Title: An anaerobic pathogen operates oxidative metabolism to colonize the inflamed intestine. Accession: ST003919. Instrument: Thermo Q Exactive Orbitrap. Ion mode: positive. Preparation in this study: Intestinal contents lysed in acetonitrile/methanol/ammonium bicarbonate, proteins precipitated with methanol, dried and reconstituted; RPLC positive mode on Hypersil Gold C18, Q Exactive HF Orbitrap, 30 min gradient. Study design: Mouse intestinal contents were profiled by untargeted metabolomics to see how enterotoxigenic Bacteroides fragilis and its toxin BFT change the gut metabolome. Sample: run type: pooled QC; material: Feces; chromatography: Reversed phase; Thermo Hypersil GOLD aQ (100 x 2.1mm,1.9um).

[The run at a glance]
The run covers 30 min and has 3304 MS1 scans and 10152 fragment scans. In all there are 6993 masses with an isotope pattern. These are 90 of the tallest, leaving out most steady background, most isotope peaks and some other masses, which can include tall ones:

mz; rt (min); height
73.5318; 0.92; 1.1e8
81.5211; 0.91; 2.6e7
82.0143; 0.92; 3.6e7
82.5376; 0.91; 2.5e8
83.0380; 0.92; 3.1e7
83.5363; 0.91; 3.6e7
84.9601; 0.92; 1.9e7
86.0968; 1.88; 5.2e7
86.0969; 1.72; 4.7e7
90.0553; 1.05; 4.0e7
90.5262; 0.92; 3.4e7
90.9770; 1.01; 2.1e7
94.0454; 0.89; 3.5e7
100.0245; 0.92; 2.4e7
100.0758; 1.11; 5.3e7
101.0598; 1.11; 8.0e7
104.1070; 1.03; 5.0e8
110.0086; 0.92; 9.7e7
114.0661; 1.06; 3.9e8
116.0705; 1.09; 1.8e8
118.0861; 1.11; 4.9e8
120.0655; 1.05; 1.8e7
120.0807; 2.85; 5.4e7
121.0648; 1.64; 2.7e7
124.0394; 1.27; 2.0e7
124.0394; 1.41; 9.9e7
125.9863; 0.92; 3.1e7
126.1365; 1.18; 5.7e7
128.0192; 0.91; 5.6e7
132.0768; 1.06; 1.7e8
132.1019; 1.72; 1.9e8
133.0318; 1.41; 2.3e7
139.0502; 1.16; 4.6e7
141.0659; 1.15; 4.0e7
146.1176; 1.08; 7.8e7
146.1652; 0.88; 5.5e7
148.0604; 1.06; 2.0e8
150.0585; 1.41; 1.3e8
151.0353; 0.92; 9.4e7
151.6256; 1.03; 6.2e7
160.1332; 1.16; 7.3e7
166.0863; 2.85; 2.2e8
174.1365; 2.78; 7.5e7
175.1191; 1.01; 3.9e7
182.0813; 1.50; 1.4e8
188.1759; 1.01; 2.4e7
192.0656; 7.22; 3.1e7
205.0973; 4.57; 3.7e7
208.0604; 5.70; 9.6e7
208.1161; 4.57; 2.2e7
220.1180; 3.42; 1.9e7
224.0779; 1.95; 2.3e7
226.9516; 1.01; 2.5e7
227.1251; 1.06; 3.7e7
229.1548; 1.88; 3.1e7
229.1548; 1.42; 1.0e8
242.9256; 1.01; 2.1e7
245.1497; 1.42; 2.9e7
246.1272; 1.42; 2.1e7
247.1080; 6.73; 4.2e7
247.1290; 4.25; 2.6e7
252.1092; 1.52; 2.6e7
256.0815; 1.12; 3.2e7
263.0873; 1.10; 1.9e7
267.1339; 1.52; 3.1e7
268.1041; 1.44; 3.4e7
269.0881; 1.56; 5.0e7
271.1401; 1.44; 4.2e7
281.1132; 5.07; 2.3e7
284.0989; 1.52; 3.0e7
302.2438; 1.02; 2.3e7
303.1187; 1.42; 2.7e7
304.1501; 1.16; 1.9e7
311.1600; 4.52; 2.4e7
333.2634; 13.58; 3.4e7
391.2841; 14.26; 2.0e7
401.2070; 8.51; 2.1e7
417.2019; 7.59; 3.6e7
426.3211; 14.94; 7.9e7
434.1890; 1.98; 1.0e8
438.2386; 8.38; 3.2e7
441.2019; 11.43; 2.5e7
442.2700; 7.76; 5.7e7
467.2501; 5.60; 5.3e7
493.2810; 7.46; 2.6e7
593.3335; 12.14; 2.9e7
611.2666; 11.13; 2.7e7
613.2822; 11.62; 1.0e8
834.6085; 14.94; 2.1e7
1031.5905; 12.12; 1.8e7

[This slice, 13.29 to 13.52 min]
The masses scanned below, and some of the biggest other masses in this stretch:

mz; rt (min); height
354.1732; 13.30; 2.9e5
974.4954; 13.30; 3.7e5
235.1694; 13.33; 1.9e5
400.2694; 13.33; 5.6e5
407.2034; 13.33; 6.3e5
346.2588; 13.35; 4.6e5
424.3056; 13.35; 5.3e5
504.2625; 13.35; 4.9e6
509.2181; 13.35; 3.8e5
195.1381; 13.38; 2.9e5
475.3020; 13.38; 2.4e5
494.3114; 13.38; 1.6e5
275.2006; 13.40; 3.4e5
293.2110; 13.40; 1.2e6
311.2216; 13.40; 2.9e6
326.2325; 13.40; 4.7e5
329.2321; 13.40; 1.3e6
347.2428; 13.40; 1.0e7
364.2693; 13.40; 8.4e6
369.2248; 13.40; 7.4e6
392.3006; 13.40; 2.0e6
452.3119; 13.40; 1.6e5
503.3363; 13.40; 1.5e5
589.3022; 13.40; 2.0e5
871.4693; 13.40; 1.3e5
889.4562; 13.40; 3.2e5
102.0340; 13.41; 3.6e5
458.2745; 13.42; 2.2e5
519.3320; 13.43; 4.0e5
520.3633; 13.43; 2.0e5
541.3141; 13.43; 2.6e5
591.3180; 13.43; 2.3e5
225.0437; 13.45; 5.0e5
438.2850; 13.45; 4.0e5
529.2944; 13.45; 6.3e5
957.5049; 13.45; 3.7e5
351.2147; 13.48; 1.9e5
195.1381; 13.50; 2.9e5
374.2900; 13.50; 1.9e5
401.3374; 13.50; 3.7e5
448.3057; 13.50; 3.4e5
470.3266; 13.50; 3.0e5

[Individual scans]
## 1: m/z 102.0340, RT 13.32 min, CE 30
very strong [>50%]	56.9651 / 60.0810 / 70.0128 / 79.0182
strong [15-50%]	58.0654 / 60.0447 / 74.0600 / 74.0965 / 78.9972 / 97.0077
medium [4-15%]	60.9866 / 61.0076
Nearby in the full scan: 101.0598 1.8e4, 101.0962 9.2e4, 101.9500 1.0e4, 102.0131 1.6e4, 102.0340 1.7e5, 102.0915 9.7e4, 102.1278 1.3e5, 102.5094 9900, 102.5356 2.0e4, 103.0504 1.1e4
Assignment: No confident formula. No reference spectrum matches. The spectrum may be mixed.

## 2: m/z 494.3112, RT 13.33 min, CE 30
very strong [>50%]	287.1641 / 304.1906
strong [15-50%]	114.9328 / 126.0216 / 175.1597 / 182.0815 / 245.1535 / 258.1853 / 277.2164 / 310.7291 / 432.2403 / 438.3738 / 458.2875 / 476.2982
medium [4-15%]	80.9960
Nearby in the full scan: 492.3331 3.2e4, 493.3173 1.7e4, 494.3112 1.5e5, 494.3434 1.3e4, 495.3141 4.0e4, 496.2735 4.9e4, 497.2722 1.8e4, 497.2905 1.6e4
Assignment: Best ion formula, uncertain: C27H44NO7+. A better scan would help confirm this.
Peak assignments:
304.1906 C18H26NO3+
287.1641 C18H23O3+
277.2164 C18H29O2+
258.1853 C17H24NO+
245.1535 C16H21O2+
182.0815 C9H12NO3+

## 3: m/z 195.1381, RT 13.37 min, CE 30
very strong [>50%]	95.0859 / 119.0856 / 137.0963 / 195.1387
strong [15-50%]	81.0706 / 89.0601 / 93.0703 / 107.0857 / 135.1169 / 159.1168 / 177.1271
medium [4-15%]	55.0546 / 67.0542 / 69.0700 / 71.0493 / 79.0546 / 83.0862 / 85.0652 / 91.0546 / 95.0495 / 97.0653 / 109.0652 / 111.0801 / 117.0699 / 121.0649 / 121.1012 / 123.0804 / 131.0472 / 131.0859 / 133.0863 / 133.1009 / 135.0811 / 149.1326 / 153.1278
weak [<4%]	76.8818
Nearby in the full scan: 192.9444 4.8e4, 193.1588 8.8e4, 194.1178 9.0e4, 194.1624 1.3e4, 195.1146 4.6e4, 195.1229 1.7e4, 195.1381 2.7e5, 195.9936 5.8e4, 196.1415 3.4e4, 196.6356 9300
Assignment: Ion formula C12H19O2+; adduct and structure open. Possibly formed in the source.
Peak assignments:
195.1387 C12H19O2+ (precursor)
177.1271 C12H17O+
159.1168 C12H15+
153.1278 C10H17O+
149.1326 C11H17+
137.0963 C9H13O+
135.1169 C10H15+
135.0811 C9H11O+
133.1009 C10H13+
131.0859 C10H11+
123.0804 C8H11O+
121.1012 C9H13+
121.0649 C8H9O+
119.0856 C9H11+
117.0699 C9H9+
111.0801 C7H11O+
109.0652 C7H9O+
107.0857 C8H11+
97.0653 C6H9O+
95.0859 C7H11+
95.0495 C6H7O+
93.0703 C7H9+
91.0546 C7H7+
85.0652 C5H9O+
83.0862 C6H11+
81.0706 C6H9+
79.0546 C6H7+
71.0493 C4H7O+
69.0700 C5H9+
67.0542 C5H7+
55.0546 C4H7+

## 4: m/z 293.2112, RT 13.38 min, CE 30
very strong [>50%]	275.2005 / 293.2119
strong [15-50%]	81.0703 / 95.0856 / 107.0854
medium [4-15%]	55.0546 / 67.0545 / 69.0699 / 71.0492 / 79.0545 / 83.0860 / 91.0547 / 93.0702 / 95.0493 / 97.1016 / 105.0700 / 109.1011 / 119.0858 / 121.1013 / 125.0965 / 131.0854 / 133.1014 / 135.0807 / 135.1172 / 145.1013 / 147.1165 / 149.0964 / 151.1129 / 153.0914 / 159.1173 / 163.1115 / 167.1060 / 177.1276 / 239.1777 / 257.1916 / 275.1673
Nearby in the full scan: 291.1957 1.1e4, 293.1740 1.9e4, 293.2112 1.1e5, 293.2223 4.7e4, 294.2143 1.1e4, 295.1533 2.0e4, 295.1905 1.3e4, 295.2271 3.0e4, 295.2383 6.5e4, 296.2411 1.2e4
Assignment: Ion formula C18H29O3+; adduct and structure open.
Peak assignments:
293.2119 C18H29O3+ (precursor)
275.2005 C18H27O2+
177.1276 C12H17O+
167.1060 C10H15O2+
163.1115 C11H15O+
159.1173 C12H15+
153.0914 C9H13O2+
151.1129 C10H15O+
149.0964 C10H13O+
147.1165 C11H15+
145.1013 C11H13+
135.1172 C10H15+
135.0807 C9H11O+
133.1014 C10H13+
131.0854 C10H11+
125.0965 C8H13O+
121.1013 C9H13+
119.0858 C9H11+
109.1011 C8H13+
107.0854 C8H11+
105.0700 C8H9+
97.1016 C7H13+
95.0856 C7H11+
95.0493 C6H7O+
93.0702 C7H9+
91.0547 C7H7+
83.0860 C6H11+
81.0703 C6H9+
79.0545 C6H7+
71.0492 C4H7O+
69.0699 C5H9+
67.0545 C5H7+
55.0546 C4H7+

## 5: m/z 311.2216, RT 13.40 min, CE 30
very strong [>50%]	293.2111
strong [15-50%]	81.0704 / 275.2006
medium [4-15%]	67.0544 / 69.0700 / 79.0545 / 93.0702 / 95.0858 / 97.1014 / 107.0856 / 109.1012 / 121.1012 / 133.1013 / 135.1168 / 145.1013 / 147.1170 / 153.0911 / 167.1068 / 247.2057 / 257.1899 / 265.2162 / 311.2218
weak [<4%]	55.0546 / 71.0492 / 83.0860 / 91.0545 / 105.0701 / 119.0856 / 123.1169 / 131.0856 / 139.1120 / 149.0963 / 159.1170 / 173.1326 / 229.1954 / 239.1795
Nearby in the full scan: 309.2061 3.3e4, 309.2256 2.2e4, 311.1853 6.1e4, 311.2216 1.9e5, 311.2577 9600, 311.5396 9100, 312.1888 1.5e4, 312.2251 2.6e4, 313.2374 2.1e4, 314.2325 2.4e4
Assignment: Ion formula C18H31O4+; adduct and structure open.
Peak assignments:
311.2218 C18H31O4+ (precursor)
293.2111 C18H29O3+
275.2006 C18H27O2+
265.2162 C17H29O2+
257.1899 C18H25O+
247.2057 C17H27O+
167.1068 C10H15O2+
153.0911 C9H13O2+
147.1170 C11H15+
145.1013 C11H13+
135.1168 C10H15+
133.1013 C10H13+
121.1012 C9H13+
109.1012 C8H13+
107.0856 C8H11+
97.1014 C7H13+
95.0858 C7H11+
93.0702 C7H9+
81.0704 C6H9+
79.0545 C6H7+
69.0700 C5H9+
67.0544 C5H7+

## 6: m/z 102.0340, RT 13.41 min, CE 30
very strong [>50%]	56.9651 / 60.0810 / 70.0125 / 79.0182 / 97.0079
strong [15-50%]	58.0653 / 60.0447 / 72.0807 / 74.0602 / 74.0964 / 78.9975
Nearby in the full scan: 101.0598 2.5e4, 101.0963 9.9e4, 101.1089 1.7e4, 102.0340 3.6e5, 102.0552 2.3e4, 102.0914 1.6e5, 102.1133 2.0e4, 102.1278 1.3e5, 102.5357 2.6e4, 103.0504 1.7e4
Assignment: No confident formula. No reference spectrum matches. The spectrum may be mixed.

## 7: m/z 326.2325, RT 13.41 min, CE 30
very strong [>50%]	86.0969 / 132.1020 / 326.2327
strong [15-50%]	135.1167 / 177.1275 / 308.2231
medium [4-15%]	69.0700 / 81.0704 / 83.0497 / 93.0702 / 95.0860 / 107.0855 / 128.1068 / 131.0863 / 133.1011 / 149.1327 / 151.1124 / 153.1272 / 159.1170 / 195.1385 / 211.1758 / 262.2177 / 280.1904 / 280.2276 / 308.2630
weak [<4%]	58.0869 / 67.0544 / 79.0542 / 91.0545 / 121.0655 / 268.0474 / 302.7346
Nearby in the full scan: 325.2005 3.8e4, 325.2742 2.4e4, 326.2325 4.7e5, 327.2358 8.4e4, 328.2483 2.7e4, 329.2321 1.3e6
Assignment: Ion formula C18H32NO4+; adduct and structure open.
Peak assignments:
326.2327 C18H32NO4+ (precursor)
308.2231 C18H30NO3+
280.2276 C17H30NO2+
280.1904 C16H26NO3+
262.2177 C17H28NO+
195.1385 C12H19O2+
177.1275 C12H17O+
159.1170 C12H15+
153.1272 C10H17O+
151.1124 C10H15O+
149.1327 C11H17+
135.1167 C10H15+
133.1011 C10H13+
132.1020 C6H14NO2+
131.0863 C10H11+
128.1068 C7H14NO+
107.0855 C8H11+
95.0860 C7H11+
93.0702 C7H9+
86.0969 C5H12N+
83.0497 C5H7O+
81.0704 C6H9+
69.0700 C5H9+

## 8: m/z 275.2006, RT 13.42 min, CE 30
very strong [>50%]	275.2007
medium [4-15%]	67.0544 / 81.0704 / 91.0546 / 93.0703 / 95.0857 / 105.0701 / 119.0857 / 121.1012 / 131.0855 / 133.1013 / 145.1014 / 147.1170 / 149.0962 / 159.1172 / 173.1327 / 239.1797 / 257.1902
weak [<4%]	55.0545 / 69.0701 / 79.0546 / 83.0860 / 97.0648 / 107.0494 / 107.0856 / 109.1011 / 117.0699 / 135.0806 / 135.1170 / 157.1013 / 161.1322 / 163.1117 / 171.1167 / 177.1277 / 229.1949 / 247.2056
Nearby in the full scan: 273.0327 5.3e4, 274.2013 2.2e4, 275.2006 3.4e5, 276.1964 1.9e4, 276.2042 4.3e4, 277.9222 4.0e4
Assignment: Elutes with scan 5, and the two masses fit one molecule, C18H30O4, as [M+H]+ there and [M+H-2H2O]+ here. So this ion is probably C18H27O2+.
Peak assignments:
275.2007 C18H27O2+ (precursor)
257.1902 C18H25O+
247.2056 C17H27O+
239.1797 C18H23+
229.1949 C17H25+
177.1277 C12H17O+
173.1327 C13H17+
171.1167 C13H15+
163.1117 C11H15O+
161.1322 C12H17+
159.1172 C12H15+
157.1013 C12H13+
149.0962 C10H13O+
147.1170 C11H15+
145.1014 C11H13+
135.1170 C10H15+
135.0806 C9H11O+
133.1013 C10H13+
131.0855 C10H11+
121.1012 C9H13+
119.0857 C9H11+
117.0699 C9H9+
109.1011 C8H13+
107.0856 C8H11+
107.0494 C7H7O+
105.0701 C8H9+
97.0648 C6H9O+
95.0857 C7H11+
93.0703 C7H9+
91.0546 C7H7+
83.0860 C6H11+
81.0704 C6H9+
79.0546 C6H7+
69.0701 C5H9+
67.0544 C5H7+
55.0545 C4H7+

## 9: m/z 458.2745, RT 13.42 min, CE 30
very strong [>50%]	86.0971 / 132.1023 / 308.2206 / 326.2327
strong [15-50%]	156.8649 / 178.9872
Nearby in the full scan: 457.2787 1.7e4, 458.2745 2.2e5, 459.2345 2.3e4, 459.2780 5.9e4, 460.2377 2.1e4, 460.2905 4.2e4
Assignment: Best ion formula, uncertain: C23H40NO8+.
Peak assignments:
326.2327 C18H32NO4+
132.1023 C6H14NO2+
86.0971 C5H12N+
Possible structures for C23H39NO8 [M+H]+ (probability):
CCC1CC(C(=O)NC(C(=O)O)C(C)CC)C2CCC(OC3OCC(O)C(O)C3O)C2C1 (in silico): 0.07
O=C1CCCC=C1CCCCCCCC1NC(CO)C(O)C1OC1OCC(O)C(O)C1O (in silico): 0.03
something else: 0.90

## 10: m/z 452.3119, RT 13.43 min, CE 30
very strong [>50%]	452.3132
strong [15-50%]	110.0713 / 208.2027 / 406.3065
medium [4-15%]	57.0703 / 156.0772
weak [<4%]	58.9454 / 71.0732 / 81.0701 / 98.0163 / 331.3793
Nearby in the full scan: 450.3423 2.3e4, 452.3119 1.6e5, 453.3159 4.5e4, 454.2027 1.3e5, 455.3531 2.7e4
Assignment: Likely formula C24H41N3O5 ([M+H]+, ion C24H42N3O5+).
Peak assignments:
452.3132 C24H42N3O5+ (precursor)
406.3065 C23H40N3O3+
156.0772 C6H10N3O2+
110.0713 C5H8N3+
81.0701 C6H9+
57.0703 C4H9+
Possible structures for C24H41N3O5 [M+H]+ (probability):
O=C(O)CCCCCCCCCCCCCCCCC(=O)NC(Cc1cnc[nH]1)C(=O)O (in silico): 0.12
O=C(CCCCCCCC1OC1CCCCCCCCO)NC(Cc1cnc[nH]1)C(=O)O (in silico): 0.07
something else: 0.81

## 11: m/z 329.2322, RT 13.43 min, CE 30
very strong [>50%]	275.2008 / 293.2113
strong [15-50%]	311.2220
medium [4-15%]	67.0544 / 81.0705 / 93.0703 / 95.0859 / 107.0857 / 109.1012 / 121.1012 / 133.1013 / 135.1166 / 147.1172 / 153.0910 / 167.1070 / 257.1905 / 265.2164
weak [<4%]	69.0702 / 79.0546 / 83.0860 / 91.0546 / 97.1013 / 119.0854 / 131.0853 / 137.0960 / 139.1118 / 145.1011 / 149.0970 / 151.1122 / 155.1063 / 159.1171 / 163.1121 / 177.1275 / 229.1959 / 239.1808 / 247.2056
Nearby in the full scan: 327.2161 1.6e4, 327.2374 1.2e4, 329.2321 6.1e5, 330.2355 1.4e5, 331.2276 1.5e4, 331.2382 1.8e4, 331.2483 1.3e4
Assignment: Ion formula C18H33O5+; adduct and structure open. Class: Fatty Acyls.
Peak assignments:
311.2220 C18H31O4+
293.2113 C18H29O3+
275.2008 C18H27O2+
265.2164 C17H29O2+
257.1905 C18H25O+
167.1070 C10H15O2+
153.0910 C9H13O2+
147.1172 C11H15+
135.1166 C10H15+
133.1013 C10H13+
121.1012 C9H13+
109.1012 C8H13+
107.0857 C8H11+
95.0859 C7H11+
93.0703 C7H9+
81.0705 C6H9+
67.0544 C5H7+

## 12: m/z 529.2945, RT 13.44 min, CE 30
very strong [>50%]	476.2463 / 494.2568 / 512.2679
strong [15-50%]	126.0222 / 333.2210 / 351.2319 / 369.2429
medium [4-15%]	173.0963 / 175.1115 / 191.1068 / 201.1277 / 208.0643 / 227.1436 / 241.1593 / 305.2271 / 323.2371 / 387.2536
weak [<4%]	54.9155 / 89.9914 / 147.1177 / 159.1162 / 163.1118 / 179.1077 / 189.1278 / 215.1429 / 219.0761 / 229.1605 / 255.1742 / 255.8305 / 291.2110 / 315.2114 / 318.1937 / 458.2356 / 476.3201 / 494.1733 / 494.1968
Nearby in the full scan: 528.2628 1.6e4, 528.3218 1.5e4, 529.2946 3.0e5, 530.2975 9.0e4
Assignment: Likely formula C26H41NO7S ([M+NH4]+, ion C26H45N2O7S+).
Peak assignments:
512.2679 C26H42NO7S+
494.2568 C26H40NO6S+
476.2463 C26H38NO5S+
387.2536 C24H35O4+
305.2271 C23H29+
241.1593 C17H21O+
227.1436 C16H19O+
208.0643 C7H14NO4S+
201.1277 C14H17O+
191.1068 C12H15O2+
175.1115 C12H15O+
173.0963 C12H13O+
126.0222 C2H8NO3S+

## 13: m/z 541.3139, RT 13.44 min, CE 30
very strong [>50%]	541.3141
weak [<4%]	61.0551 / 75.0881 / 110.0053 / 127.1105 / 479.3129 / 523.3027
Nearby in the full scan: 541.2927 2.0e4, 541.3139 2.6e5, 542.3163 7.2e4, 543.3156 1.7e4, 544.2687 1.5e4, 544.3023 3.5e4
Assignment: Ion formula C30H46NaO7+; adduct and structure open.
Peak assignments:
541.3141 C30H46NaO7+ (precursor)
523.3027 C30H44NaO6+
479.3129 C29H44NaO4+

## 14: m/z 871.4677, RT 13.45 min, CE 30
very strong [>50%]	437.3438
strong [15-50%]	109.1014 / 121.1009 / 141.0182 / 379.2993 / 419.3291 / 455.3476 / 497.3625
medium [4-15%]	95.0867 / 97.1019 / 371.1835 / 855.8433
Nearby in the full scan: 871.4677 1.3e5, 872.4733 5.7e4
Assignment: Best ion formula, uncertain: C44H71O17+.

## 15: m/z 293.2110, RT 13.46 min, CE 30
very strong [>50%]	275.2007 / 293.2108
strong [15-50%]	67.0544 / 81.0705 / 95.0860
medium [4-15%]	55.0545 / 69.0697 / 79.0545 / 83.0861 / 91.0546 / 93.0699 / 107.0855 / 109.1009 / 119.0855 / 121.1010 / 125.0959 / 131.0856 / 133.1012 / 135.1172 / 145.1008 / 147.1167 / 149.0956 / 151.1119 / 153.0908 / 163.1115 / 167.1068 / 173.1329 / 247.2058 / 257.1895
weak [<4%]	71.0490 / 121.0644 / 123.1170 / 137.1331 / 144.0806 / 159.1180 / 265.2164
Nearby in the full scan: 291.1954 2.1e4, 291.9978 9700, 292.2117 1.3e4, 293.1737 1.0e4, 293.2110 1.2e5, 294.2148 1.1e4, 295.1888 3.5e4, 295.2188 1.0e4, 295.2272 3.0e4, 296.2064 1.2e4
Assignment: Comes out with scan 5, and the two masses fit one molecule, C18H30O4, as [M+H]+ there and [M+H-H2O]+ here. The ion is then C18H29O3+.
Peak assignments:
293.2108 C18H29O3+ (precursor)
275.2007 C18H27O2+
265.2164 C17H29O2+
257.1895 C18H25O+
247.2058 C17H27O+
173.1329 C13H17+
167.1068 C10H15O2+
163.1115 C11H15O+
153.0908 C9H13O2+
151.1119 C10H15O+
149.0956 C10H13O+
147.1167 C11H15+
145.1008 C11H13+
137.1331 C10H17+
135.1172 C10H15+
133.1012 C10H13+
131.0856 C10H11+
125.0959 C8H13O+
123.1170 C9H15+
121.1010 C9H13+
121.0644 C8H9O+
119.0855 C9H11+
109.1009 C8H13+
107.0855 C8H11+
95.0860 C7H11+
93.0699 C7H9+
91.0546 C7H7+
83.0861 C6H11+
81.0705 C6H9+
79.0545 C6H7+
71.0490 C4H7O+
69.0697 C5H9+
67.0544 C5H7+
55.0545 C4H7+

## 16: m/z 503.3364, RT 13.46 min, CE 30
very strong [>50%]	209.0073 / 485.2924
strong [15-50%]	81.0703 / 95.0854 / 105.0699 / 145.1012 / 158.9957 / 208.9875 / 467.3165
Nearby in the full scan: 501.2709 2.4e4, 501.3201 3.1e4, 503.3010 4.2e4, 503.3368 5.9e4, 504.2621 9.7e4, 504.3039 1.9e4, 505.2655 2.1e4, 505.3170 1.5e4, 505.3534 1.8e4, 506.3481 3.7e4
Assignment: Ion formula C30H47O6+; adduct and structure open. A better scan would help confirm this.
Peak assignments:
467.3165 C30H43O4+
209.0073 C9H5O6+
145.1012 C11H13+
105.0699 C8H9+
95.0854 C7H11+
81.0703 C6H9+
Possible structures for C30H46O6 [M+H]+ (probability):
ilexgeninA, CC1CCC2(C(=O)O)CCC3(C)C(=CCC4C5(C)CCC(O)C(C)(C(=O)O)C5CCC43C)C2C1(C)O: 0.04
16-Hydroxygypsogenic acid, CC1(C)CCC2(C(=O)O)C(O)CC3(C)C(=CCC4C5(C)CCC(O)C(C)(C(=O)O)C5CCC43C)C2C1: 0.04
CC1(CO)CCC2(C(=O)O)CCC3(C)C(=CCC4C5(C)CCC(O)C(C)(C(=O)O)C5CCC43C)C2C1: 0.03
something else: 0.89

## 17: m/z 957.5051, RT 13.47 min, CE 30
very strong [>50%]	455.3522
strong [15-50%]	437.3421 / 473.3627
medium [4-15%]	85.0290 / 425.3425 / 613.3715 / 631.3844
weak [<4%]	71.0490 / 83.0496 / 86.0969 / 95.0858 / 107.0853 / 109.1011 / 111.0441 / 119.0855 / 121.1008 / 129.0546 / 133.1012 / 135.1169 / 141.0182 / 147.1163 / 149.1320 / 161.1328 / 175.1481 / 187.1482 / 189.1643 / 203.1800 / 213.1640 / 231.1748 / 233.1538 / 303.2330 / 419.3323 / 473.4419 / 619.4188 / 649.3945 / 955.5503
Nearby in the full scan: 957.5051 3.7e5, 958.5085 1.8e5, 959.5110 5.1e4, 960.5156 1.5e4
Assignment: Likely formula C48H76O19 ([M+H]+, ion C48H77O19+).
Peak assignments:
631.3844 C36H55O9+
473.3627 C30H49O4+
455.3522 C30H47O3+
437.3421 C30H45O2+
425.3425 C29H45O2+
85.0290 C4H5O2+
Possible structures for C48H76O19 [M+H]+ (probability):
CC1OC(OC2C(OC3C(OC4CCC5(C)C(CCC6(C)C5CC=C5C7CC(C)(C)CC(O)C7(C)CC(=O)C56C)C4(C)CO)OC(C(=O)O)C(O)C3O)OC(CO)C(O)C2O)C(O)C(O)C1O: 0.07
CC1OC(OC2C(OC3C(OC4CCC5(C)C(CCC6(C)C5C(=O)C=C5C7CC(C)(C)CC(O)C7(C)CCC56C)C4(C)CO)OC(C(=O)O)C(O)C3O)OC(CO)C(O)C2O)C(O)C(O)C1O: 0.04
something else: 0.89

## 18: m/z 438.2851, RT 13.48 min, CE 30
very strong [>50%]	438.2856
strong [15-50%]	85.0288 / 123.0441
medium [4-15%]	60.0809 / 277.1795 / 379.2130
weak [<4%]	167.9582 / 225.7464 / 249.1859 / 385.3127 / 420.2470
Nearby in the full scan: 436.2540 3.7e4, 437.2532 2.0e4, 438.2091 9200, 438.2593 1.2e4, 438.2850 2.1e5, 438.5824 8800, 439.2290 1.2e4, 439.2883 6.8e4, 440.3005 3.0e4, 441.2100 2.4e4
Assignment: Fragments are those of a acylcarnitine. Mass fits CAR 17:4;O2, C24H39NO6, as [M+H]+. Only the carbons, unsaturation and extra oxygens of the chain are known.
Peak assignments:
438.2856 C24H40NO6+ (precursor)
379.2130 C21H31O6+
277.1795 C17H25O3+
249.1859 C16H25O2+
123.0441 C7H7O2+
85.0288 C4H5O2+
60.0809 C3H10N+

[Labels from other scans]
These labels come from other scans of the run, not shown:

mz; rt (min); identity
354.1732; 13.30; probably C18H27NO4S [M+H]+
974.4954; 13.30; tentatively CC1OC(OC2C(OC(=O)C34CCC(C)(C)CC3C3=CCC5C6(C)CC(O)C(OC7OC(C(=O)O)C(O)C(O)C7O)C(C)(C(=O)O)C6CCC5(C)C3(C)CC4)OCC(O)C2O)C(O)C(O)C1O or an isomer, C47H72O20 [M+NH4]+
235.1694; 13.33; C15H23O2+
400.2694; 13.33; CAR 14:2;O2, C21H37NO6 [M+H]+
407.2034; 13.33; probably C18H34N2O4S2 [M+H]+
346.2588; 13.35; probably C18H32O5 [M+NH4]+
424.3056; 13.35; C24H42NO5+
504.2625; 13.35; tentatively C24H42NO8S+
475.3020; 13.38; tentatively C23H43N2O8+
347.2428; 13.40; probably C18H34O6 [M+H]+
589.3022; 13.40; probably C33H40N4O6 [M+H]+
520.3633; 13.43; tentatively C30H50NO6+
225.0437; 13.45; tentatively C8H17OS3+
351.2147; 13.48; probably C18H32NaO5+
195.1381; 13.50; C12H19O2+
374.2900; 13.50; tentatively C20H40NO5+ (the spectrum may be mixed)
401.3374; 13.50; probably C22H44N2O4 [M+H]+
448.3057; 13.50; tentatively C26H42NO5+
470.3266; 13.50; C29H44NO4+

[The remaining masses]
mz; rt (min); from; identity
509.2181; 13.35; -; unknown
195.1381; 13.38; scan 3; C12H19O2+
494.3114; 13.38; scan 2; tentatively C27H44NO7+
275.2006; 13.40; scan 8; C18H27O2+
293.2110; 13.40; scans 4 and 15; C18H29O3+
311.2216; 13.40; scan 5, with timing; probably [M+H-2H2O]+ of the molecule that gives 347.2428 (C18H34O6)
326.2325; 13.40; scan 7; C18H32NO4+
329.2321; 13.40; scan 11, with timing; probably [M+H-H2O]+ of the molecule that gives 347.2428 (C18H34O6)
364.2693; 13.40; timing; probably [M+NH4]+ of the molecule that gives 347.2428 (C18H34O6)
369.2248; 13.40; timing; probably [M+Na]+ of the molecule that gives 347.2428 (C18H34O6)
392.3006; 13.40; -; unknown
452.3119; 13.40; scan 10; probably C24H41N3O5 [M+H]+
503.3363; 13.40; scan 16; probably C30H47O6+
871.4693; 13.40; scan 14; tentatively C44H71O17+
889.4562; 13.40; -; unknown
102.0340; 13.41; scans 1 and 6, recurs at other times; unknown (perhaps background, or a peak's tail)
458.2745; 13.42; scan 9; tentatively C23H40NO8+
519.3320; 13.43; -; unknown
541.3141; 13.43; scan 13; C30H46NaO7+
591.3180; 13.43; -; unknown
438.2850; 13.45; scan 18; CAR 17:4;O2, C24H39NO6 [M+H]+
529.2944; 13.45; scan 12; probably C26H41NO7S [M+NH4]+
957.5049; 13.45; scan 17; probably C48H76O19 [M+H]+

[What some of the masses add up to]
- At 13.40 min, 5 masses probably come from one molecule, C18H34O6: 347.2428 [M+H]+, 369.2248 [M+Na]+, 364.2693 [M+NH4]+, 329.2321 [M+H-H2O]+ and 311.2216 [M+H-2H2O]+.